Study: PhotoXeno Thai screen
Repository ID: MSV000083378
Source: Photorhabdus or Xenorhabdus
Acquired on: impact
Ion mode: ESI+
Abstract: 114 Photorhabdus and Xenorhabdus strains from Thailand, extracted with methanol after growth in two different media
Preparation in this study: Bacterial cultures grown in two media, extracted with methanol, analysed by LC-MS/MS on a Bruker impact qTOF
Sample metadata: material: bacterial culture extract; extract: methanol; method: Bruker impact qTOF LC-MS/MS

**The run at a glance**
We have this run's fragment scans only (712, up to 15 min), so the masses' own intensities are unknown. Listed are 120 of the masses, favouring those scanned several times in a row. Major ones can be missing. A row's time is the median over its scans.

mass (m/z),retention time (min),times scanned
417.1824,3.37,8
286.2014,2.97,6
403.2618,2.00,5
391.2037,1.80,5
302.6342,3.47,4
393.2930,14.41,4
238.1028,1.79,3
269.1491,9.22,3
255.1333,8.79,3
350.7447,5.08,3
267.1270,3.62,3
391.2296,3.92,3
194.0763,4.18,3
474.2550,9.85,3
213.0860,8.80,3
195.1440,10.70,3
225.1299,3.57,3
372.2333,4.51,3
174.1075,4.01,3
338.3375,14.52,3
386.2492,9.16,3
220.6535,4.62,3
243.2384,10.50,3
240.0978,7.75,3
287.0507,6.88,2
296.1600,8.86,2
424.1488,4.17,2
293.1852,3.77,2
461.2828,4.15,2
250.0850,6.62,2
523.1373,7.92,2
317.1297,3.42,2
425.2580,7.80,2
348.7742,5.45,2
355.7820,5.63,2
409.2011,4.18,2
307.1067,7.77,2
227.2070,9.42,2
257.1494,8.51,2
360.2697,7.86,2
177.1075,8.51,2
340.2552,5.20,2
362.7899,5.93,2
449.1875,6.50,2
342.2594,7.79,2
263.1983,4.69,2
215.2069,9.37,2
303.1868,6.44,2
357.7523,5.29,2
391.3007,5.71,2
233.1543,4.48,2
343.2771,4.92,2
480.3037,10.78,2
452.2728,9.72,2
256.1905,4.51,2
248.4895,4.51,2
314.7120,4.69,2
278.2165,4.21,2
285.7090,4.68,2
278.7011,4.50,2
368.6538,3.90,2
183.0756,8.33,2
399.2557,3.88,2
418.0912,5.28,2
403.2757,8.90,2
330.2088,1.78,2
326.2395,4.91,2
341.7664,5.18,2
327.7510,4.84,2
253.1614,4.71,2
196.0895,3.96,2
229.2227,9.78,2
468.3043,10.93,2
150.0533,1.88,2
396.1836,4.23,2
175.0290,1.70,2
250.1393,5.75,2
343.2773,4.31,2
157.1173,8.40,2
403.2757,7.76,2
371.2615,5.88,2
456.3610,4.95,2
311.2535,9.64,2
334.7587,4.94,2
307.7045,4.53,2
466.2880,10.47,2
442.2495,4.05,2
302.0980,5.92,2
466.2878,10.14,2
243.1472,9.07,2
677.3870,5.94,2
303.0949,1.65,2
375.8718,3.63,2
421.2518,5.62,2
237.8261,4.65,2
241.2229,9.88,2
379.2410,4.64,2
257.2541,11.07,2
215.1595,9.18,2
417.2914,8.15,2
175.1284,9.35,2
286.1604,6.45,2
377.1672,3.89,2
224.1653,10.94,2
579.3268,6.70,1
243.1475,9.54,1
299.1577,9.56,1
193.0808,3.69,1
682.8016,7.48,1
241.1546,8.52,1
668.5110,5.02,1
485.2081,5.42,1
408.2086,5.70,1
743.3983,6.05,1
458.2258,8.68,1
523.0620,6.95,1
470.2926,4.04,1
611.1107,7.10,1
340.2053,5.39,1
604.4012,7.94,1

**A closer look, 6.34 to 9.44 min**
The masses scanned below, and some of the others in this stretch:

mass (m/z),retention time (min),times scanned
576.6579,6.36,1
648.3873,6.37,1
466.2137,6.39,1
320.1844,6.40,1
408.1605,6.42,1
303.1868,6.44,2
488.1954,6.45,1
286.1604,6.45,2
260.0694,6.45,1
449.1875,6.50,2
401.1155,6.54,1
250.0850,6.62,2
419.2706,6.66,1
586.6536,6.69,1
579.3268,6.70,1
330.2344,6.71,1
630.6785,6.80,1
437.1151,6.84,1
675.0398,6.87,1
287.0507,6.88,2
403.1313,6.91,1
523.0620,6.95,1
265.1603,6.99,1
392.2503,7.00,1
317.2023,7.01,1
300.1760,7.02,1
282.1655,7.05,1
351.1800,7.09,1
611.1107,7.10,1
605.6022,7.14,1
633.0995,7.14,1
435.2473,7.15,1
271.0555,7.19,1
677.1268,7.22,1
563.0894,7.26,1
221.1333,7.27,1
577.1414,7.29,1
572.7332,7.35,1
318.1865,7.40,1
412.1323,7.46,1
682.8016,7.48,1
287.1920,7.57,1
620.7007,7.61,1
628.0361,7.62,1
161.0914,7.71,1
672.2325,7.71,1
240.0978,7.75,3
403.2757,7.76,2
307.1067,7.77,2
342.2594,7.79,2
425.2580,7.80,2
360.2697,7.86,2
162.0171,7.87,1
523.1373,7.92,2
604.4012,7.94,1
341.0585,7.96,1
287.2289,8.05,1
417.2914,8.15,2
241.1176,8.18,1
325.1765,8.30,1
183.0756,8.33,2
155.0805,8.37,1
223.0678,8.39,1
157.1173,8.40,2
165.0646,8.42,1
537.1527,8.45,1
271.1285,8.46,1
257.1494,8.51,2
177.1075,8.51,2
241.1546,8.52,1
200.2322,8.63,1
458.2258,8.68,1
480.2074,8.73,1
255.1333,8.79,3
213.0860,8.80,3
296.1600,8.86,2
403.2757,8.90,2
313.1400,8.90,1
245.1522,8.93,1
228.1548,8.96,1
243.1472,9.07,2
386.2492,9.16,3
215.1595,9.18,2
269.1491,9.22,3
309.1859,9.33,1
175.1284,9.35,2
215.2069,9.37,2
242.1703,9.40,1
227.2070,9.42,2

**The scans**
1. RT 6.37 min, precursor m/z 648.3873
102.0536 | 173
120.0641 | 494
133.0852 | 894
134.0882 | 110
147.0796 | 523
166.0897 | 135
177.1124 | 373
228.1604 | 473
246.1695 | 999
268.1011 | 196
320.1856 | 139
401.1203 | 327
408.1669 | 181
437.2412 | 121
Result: By mass alone: 120.0641 C4H10NO3+, 102.0536 C4H8NO2+.

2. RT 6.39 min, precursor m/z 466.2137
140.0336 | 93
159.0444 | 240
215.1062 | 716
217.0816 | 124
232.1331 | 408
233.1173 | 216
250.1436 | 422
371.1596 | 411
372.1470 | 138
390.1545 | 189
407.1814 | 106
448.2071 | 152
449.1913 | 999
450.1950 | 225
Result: [M+NH4]+ of C22H28N2O8; a weak lead is CC(=O)NC1CC(=O)OC1C(O)C(=O)NC(CC(C)C)C1Cc2cccc(O)c2C(=O)O1 or something close to it. Confidence 0.51.
Ranked candidates:
- CC(=O)NC1CC(=O)OC1C(O)C(=O)NC(CC(C)C)C1Cc2cccc(O)c2C(=O)O1 as [M+NH4]+ 0.38
- CC(=O)NC(CC(N)=O)C(O)C(O)C(=O)NC(CC(C)C)C1Cc2cccc(O)c2C(=O)O1 as [M+H]+ 0.14
- none of these 0.48
Peak formulas, by exact mass:
- m/z 140.0336 C6H6NO3+
- m/z 159.0444 C10H7O2+
- m/z 215.1062 C14H15O2+
- m/z 217.0816 C8H13N2O5+
- m/z 232.1331 C14H18NO2+
- m/z 233.1173 C14H17O3+
- m/z 250.1436 C14H20NO3+
- m/z 371.1596 C20H23N2O5+
- m/z 390.1545 C20H24NO7+
- m/z 407.1814 C20H27N2O7+
- m/z 448.2071 C22H30N3O7+
- m/z 449.1913 C22H29N2O8+

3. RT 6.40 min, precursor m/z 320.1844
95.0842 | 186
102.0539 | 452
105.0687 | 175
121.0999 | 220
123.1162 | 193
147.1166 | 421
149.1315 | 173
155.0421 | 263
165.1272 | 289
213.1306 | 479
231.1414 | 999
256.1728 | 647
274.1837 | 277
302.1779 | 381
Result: Ion C15H30NO4S+, likely [M+H]+ of C15H29NO4S; structure open. Confidence 0.81.
Ranked candidates for C15H29NO4S [M+H]+:
- NC(CCSCCCCCCCCCCC(=O)O)C(=O)O (in silico) 0.11
- NC(CSCCCCCCCCCCCC(=O)O)C(=O)O (in silico) 0.04
- none of these 0.85
Peak formulas, by exact mass:
- m/z 95.0842 C7H11+
- m/z 102.0539 C4H8NO2+
- m/z 105.0687 C8H9+
- m/z 121.0999 C9H13+
- m/z 123.1162 C9H15+
- m/z 147.1166 C11H15+
- m/z 149.1315 C11H17+
- m/z 165.1272 C11H17O+
- m/z 213.1306 C12H21OS+
- m/z 231.1414 C12H23O2S+
- m/z 256.1728 C14H26NOS+
- m/z 274.1837 C14H28NO2S+
- m/z 302.1779 C15H28NO3S+

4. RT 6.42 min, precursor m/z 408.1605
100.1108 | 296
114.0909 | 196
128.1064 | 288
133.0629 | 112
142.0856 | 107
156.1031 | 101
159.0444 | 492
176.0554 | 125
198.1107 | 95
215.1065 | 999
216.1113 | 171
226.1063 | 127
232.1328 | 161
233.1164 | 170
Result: Ion formula probably C20H26NO8+. Confidence 0.71.
Ranked candidates for C20H25NO8 [M+H]+:
- CC(C)CC(NC(=O)C(O)C1OC(=O)CC1O)C1Cc2cccc(O)c2C(=O)O1 (in silico) 0.15
- none of these 0.85
Peak formulas, by exact mass:
- m/z 100.1108 C6H14N+
- m/z 114.0909 C6H12NO+
- m/z 128.1064 C7H14NO+
- m/z 133.0629 C9H9O+
- m/z 142.0856 C7H12NO2+
- m/z 159.0444 C10H7O2+
- m/z 176.0554 C6H10NO5+
- m/z 198.1107 C10H16NO3+
- m/z 215.1065 C14H15O2+
- m/z 226.1063 C11H16NO4+
- m/z 232.1328 C14H18NO2+
- m/z 233.1164 C14H17O3+

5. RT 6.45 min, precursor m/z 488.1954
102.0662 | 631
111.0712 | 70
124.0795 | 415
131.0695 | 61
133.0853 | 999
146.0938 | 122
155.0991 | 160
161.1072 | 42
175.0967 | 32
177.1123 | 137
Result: Ion C22H31N3NaO8+, likely [M+Na]+ of C22H31N3O8; structure open. This ion alone may not settle the call. Confidence 0.81.
Peak formulas, by exact mass:
- m/z 102.0662 C3H8N3O+
- m/z 131.0695 C6H11O3+
- m/z 133.0853 C6H13O3+
- m/z 161.1072 C10H13N2+
- m/z 177.1123 C8H17O4+

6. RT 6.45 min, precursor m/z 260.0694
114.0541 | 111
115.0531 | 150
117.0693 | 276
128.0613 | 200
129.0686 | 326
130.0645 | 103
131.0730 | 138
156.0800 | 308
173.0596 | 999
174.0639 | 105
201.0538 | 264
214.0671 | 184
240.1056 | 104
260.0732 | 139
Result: Reads as metal adduct ion. Confidence 0.52.

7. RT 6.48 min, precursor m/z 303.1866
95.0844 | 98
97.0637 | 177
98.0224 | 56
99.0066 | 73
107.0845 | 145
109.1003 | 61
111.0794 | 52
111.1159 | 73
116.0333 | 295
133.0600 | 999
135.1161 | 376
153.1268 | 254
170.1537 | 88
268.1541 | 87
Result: Ion C14H27N2O5+, likely [M+H]+ of C14H26N2O5; structure open. A better scan would help confirm this. Confidence 0.78.
Peak formulas, by exact mass:
- m/z 95.0844 C7H11+
- m/z 97.0637 C6H9O+
- m/z 98.0224 C4H4NO2+
- m/z 99.0066 C4H3O3+
- m/z 107.0845 C8H11+
- m/z 109.1003 C8H13+
- m/z 111.0794 C7H11O+
- m/z 111.1159 C8H15+
- m/z 116.0333 C4H6NO3+
- m/z 133.0600 C4H9N2O3+
- m/z 135.1161 C10H15+
- m/z 153.1268 C10H17O+
- m/z 170.1537 C10H20NO+
- m/z 268.1541 C14H22NO4+

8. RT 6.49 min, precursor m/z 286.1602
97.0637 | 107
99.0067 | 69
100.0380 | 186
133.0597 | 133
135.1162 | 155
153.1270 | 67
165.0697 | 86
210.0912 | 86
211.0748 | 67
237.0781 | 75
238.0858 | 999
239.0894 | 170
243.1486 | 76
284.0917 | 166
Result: Ion formula probably C21H20N+. A better scan would help confirm this. Some main peaks are unassigned, so the spectrum may be mixed.

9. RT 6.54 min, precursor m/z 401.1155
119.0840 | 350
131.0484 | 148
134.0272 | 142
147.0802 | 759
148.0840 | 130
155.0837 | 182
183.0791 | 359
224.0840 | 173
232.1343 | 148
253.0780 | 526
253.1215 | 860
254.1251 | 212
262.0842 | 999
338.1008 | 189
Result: Formula candidates: C20H21N2O5S+, score 0.20.

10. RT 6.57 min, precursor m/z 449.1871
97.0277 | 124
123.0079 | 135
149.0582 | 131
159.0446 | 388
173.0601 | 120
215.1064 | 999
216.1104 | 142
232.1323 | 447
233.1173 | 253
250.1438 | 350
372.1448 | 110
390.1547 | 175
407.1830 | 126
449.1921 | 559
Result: [M+H]+ of C22H28N2O8; a weak lead is CC(=O)NC1CC(=O)OC1C(O)C(=O)NC(CC(C)C)C1Cc2cccc(O)c2C(=O)O1 or something close to it. Confidence 0.52.
Ranked candidates for C22H28N2O8 [M+H]+:
- CC(=O)NC1CC(=O)OC1C(O)C(=O)NC(CC(C)C)C1Cc2cccc(O)c2C(=O)O1 0.42
- none of these 0.58
Peak formulas, by exact mass:
- m/z 97.0277 C5H5O2+
- m/z 149.0582 C9H9O2+
- m/z 159.0446 C10H7O2+
- m/z 173.0601 C11H9O2+
- m/z 215.1064 C14H15O2+
- m/z 232.1323 C14H18NO2+
- m/z 233.1173 C14H17O3+
- m/z 250.1438 C14H20NO3+
- m/z 372.1448 C20H22NO6+
- m/z 390.1547 C20H24NO7+
- m/z 407.1830 C20H27N2O7+
- m/z 449.1921 precursor

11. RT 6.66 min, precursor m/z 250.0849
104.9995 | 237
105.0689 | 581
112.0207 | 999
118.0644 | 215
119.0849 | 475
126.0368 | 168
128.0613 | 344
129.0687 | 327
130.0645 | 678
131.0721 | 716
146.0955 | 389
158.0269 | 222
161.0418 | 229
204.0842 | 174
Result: Ion formula probably C13H16NO2S+. A better scan would help confirm this. Confidence 0.64.
Peak formulas, by exact mass:
- m/z 104.9995 C3H5O2S+
- m/z 105.0689 C8H9+
- m/z 112.0207 C5H6NS+
- m/z 118.0644 C8H8N+
- m/z 119.0849 C9H11+
- m/z 126.0368 C6H8NS+
- m/z 129.0687 C10H9+
- m/z 130.0645 C9H8N+
- m/z 146.0955 C10H12N+
- m/z 158.0269 C6H8NO2S+
- m/z 161.0418 C10H9S+
- m/z 204.0842 C12H14NS+

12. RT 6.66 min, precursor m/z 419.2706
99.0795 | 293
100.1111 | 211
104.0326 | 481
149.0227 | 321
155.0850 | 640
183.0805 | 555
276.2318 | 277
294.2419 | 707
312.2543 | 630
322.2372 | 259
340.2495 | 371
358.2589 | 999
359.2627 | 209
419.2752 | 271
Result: By mass alone: 104.0326 C3H6NO3+, 100.1111 C6H14N+. Formula candidates: C20H39N2O7+, score 0.12.

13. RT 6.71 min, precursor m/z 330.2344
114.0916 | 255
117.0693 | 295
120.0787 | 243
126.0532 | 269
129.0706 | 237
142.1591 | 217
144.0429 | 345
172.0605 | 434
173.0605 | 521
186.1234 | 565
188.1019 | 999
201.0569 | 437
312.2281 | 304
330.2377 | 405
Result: By mass alone: 142.1591 C9H20N+.

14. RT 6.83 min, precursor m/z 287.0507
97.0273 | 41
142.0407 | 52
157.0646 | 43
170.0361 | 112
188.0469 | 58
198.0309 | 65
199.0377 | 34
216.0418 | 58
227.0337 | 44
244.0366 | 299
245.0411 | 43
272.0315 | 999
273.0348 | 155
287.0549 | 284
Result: Formula candidates: C15H11O6+, score 0.26.

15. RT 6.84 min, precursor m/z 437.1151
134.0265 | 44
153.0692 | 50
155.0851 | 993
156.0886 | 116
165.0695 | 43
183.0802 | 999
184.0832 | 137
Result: Formula candidates: C21H22N2NaO5S+, score 0.18.

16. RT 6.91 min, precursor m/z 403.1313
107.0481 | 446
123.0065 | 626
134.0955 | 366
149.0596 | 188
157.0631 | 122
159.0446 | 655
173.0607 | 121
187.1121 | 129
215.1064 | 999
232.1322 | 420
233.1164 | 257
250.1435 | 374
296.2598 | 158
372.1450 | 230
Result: Formula candidates: C16H23N2O10+, score 0.27.

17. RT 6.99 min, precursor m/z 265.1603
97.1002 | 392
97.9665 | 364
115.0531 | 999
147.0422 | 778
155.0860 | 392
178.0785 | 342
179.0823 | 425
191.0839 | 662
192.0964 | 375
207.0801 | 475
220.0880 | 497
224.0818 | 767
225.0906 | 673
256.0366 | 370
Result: By mass alone: 97.1002 C7H13+.

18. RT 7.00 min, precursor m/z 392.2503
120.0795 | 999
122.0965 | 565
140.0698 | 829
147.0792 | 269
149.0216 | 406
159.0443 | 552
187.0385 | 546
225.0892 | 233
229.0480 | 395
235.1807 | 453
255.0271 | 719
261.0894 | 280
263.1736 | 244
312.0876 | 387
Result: Ion C21H34N3O4+, likely [M+H]+ of C21H33N3O4; structure open. A better scan would help confirm this. Confidence 0.85.
Ranked candidates for C21H33N3O4 [M+H]+:
- Phe-Leu-Ile, CCC(C)C(NC(=O)C(CC(C)C)NC(=O)C(N)Cc1ccccc1)C(=O)O 0.05
- Phe-Leu-Leu, CC(C)CC(NC(=O)C(CC(C)C)NC(=O)C(N)Cc1ccccc1)C(=O)O 0.04
- Phe-Ile-Ile, CCC(C)C(NC(=O)C(NC(=O)C(N)Cc1ccccc1)C(C)CC)C(=O)O 0.03
- none of these 0.88
Peak formulas, by exact mass:
- m/z 120.0795 C8H10N+
- m/z 122.0965 C8H12N+
- m/z 140.0698 C7H10NO2+
- m/z 147.0792 C10H11O+
- m/z 149.0216 C8H5O3+
- m/z 159.0443 C10H7O2+
- m/z 187.0385 C11H7O3+
- m/z 235.1807 C14H23N2O+
- m/z 263.1736 C15H23N2O2+

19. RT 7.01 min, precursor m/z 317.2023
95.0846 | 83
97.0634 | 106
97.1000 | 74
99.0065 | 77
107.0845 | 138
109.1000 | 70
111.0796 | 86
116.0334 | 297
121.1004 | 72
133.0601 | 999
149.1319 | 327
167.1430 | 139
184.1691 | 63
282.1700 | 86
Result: Ion C15H29N2O5+, likely [M+H]+ of C15H28N2O5; structure open. This ion alone may not settle the call. Confidence 0.85.
Peak formulas, by exact mass:
- m/z 95.0846 C7H11+
- m/z 97.0634 C6H9O+
- m/z 97.1000 C7H13+
- m/z 99.0065 C4H3O3+
- m/z 107.0845 C8H11+
- m/z 109.1000 C8H13+
- m/z 111.0796 C7H11O+
- m/z 116.0334 C4H6NO3+
- m/z 121.1004 C9H13+
- m/z 133.0601 C4H9N2O3+
- m/z 149.1319 C11H17+
- m/z 167.1430 C11H19O+
- m/z 184.1691 C11H22NO+
- m/z 282.1700 C15H24NO4+

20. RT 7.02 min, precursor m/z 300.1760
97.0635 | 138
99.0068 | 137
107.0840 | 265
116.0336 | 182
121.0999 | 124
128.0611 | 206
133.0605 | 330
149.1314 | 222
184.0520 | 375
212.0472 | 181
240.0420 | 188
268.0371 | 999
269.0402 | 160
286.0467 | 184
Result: No confident match or formula.

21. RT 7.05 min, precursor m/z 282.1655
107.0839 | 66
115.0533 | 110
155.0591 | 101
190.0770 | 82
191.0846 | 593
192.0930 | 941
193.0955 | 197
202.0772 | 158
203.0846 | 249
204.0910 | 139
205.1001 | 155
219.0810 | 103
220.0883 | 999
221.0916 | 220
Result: Composition C13H25NNaO4+; not identified further. This ion alone may not settle the call. Some main peaks are unassigned, so the spectrum may be mixed.

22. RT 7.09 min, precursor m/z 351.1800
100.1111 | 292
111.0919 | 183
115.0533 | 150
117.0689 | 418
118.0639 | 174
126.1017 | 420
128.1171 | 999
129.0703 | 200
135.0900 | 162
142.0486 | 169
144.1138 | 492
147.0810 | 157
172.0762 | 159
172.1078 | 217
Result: By mass alone: 111.0919 C6H11N2+, 100.1111 C6H14N+.

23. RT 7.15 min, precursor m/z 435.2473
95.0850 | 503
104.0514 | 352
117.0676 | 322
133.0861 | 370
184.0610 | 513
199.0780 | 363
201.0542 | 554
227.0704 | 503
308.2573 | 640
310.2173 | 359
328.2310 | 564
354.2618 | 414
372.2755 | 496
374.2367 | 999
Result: Formula candidates: C20H39N2O6S+, score 0.08.

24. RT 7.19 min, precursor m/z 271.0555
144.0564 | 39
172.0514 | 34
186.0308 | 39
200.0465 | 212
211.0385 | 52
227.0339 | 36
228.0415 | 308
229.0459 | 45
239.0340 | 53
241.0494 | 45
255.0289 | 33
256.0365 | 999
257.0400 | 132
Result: Formula candidates: C15H11O5+, score 0.24.

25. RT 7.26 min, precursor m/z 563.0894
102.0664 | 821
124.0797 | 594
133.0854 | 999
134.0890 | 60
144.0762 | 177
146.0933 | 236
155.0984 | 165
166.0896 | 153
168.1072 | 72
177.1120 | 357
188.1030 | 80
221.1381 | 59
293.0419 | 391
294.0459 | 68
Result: Ion formula probably C30H20NaO10+. This ion alone may not settle the call.

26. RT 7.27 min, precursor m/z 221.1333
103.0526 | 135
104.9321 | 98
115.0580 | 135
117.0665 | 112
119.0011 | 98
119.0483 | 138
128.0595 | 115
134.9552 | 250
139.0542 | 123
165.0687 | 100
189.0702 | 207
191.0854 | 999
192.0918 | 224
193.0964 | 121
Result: Formula candidates: C17H17+, score 0.27.

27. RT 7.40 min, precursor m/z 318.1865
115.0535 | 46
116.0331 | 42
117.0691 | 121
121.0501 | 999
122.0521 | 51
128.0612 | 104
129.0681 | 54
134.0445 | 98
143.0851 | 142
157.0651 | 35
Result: Ion formula probably C15H28NO6+. A better scan would help confirm this. Confidence 0.75.
Peak formulas, by exact mass:
- m/z 115.0535 C9H7+
- m/z 116.0331 C4H6NO3+
- m/z 117.0691 C9H9+
- m/z 121.0501 C4H9O4+
- m/z 129.0681 C10H9+
- m/z 134.0445 C4H8NO4+
- m/z 143.0851 C11H11+

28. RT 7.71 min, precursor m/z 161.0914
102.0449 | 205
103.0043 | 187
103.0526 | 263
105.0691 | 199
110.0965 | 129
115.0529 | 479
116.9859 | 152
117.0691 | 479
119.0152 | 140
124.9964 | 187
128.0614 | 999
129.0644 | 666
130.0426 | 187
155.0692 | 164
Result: Precursor loses CH4O to 129.0644. By mass alone: 110.0965 C7H12N+.

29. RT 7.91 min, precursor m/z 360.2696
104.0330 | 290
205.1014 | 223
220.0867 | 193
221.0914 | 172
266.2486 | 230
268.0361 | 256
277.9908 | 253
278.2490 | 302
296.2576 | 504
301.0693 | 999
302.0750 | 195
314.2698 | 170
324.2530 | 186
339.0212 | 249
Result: Composition C19H38NO5+; not identified further. A better scan would help confirm this. Some main peaks are unassigned, so the spectrum may be mixed.

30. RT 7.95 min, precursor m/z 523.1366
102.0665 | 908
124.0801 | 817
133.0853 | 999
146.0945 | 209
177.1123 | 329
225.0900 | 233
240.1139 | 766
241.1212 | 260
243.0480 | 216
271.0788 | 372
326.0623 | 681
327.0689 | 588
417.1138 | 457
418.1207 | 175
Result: Ion formula probably C28H27O8S+. Confidence 0.56.
Peak formulas, by exact mass:
- m/z 225.0900 C15H13O2+
- m/z 241.1212 C16H17O2+
- m/z 327.0689 C18H15O4S+

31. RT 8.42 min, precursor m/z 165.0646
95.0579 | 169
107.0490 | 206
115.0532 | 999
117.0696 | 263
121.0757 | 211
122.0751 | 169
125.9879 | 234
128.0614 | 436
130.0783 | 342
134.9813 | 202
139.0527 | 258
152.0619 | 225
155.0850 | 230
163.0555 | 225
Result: Precursor loses CO2 to 121.0757.

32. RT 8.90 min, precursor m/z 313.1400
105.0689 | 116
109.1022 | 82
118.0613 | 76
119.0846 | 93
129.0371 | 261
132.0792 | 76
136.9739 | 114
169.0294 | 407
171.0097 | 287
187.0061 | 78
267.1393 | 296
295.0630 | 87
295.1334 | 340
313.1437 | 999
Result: Ion formula probably C19H21O4+.

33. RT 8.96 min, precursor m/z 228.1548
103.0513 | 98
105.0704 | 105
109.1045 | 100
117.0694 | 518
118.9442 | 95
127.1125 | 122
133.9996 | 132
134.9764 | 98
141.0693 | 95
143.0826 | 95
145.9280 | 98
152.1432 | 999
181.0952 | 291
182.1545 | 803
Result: By mass alone: 152.1432 C10H18N+.

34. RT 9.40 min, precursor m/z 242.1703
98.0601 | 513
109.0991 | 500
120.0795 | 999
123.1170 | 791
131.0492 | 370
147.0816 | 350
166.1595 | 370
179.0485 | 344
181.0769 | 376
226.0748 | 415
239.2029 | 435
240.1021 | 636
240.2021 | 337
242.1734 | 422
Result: By mass alone: 166.1595 C11H20N+, 123.1170 C9H15+.

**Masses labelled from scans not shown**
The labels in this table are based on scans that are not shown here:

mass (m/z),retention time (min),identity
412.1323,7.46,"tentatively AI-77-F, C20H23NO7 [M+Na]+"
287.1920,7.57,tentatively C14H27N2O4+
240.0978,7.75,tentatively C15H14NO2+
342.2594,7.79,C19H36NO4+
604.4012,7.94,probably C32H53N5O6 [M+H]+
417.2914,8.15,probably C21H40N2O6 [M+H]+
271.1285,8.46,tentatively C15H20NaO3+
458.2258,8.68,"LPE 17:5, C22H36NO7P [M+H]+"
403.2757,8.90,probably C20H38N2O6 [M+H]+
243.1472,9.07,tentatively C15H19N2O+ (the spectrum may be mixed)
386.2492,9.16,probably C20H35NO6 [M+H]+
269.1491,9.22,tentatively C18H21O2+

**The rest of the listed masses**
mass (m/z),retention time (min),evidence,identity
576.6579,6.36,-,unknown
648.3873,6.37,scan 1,unknown
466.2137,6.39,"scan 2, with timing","tentatively CC(=O)NC1CC(=O)OC1C(O)C(=O)NC(CC(C)C)C1Cc2cccc(O)c2C(=O)O1 or an isomer, C22H28N2O8 [M+NH4]+, though it may just be [M+H]+ of the molecule that gives 488.1954 (C22H31N3O8)"
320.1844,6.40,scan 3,probably C15H29NO4S [M+H]+
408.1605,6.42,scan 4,tentatively C20H26NO8+
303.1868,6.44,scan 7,probably C14H26N2O5 [M+H]+
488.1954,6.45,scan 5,probably C22H31N3O8 [M+Na]+
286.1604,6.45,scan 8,tentatively C21H20N+ (the spectrum may be mixed)
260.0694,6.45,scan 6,probably a metal adduct ion
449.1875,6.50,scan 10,"tentatively CC(=O)NC1CC(=O)OC1C(O)C(=O)NC(CC(C)C)C1Cc2cccc(O)c2C(=O)O1 or an isomer, C22H28N2O8 [M+H]+"
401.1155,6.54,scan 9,unknown
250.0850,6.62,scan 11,tentatively C13H16NO2S+
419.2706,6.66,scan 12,unknown
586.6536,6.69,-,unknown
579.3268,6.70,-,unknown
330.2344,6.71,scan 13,unknown
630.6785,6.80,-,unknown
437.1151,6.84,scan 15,unknown
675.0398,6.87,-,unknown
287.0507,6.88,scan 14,unknown
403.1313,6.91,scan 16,unknown
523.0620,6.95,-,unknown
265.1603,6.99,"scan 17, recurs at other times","unknown (perhaps background, or a peak's tail)"
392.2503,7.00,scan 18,probably C21H33N3O4 [M+H]+
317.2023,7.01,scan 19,probably C15H28N2O5 [M+H]+
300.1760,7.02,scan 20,unknown
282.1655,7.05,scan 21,probably C13H25NNaO4+ (the spectrum may be mixed)
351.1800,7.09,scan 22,unknown
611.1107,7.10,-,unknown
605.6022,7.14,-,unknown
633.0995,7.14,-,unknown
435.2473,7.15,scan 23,unknown
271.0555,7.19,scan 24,unknown
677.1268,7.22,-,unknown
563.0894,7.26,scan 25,tentatively C30H20NaO10+
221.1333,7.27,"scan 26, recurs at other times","unknown (perhaps background, or a peak's tail)"
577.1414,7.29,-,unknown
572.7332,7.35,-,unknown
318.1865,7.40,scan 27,tentatively C15H28NO6+
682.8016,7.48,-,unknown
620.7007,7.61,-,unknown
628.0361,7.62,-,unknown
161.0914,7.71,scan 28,unknown
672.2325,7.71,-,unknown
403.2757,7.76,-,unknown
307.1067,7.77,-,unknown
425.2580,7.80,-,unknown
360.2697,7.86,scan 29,probably C19H38NO5+ (the spectrum may be mixed)
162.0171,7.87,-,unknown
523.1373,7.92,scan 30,tentatively C28H27O8S+
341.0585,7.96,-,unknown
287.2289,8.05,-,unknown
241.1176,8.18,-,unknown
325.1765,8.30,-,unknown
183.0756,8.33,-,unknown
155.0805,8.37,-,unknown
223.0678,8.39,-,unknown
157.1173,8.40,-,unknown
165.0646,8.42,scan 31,unknown
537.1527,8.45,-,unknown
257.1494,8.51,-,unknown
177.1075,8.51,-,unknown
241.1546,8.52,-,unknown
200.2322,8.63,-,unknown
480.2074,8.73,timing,probably [M+Na]+ of the molecule that gives 458.2258 (LPE 17:5)
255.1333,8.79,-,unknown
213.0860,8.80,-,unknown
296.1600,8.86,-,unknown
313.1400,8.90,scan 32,tentatively C19H21O4+
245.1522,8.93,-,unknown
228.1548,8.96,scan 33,unknown
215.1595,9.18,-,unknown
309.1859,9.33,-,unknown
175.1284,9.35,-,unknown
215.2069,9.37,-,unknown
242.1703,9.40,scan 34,unknown
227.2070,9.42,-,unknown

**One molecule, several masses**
- At 8.68 min, 2 masses probably come from one molecule, LPE 17:5 (C22H36NO7P): 458.2258 [M+H]+ and 480.2074 [M+Na]+.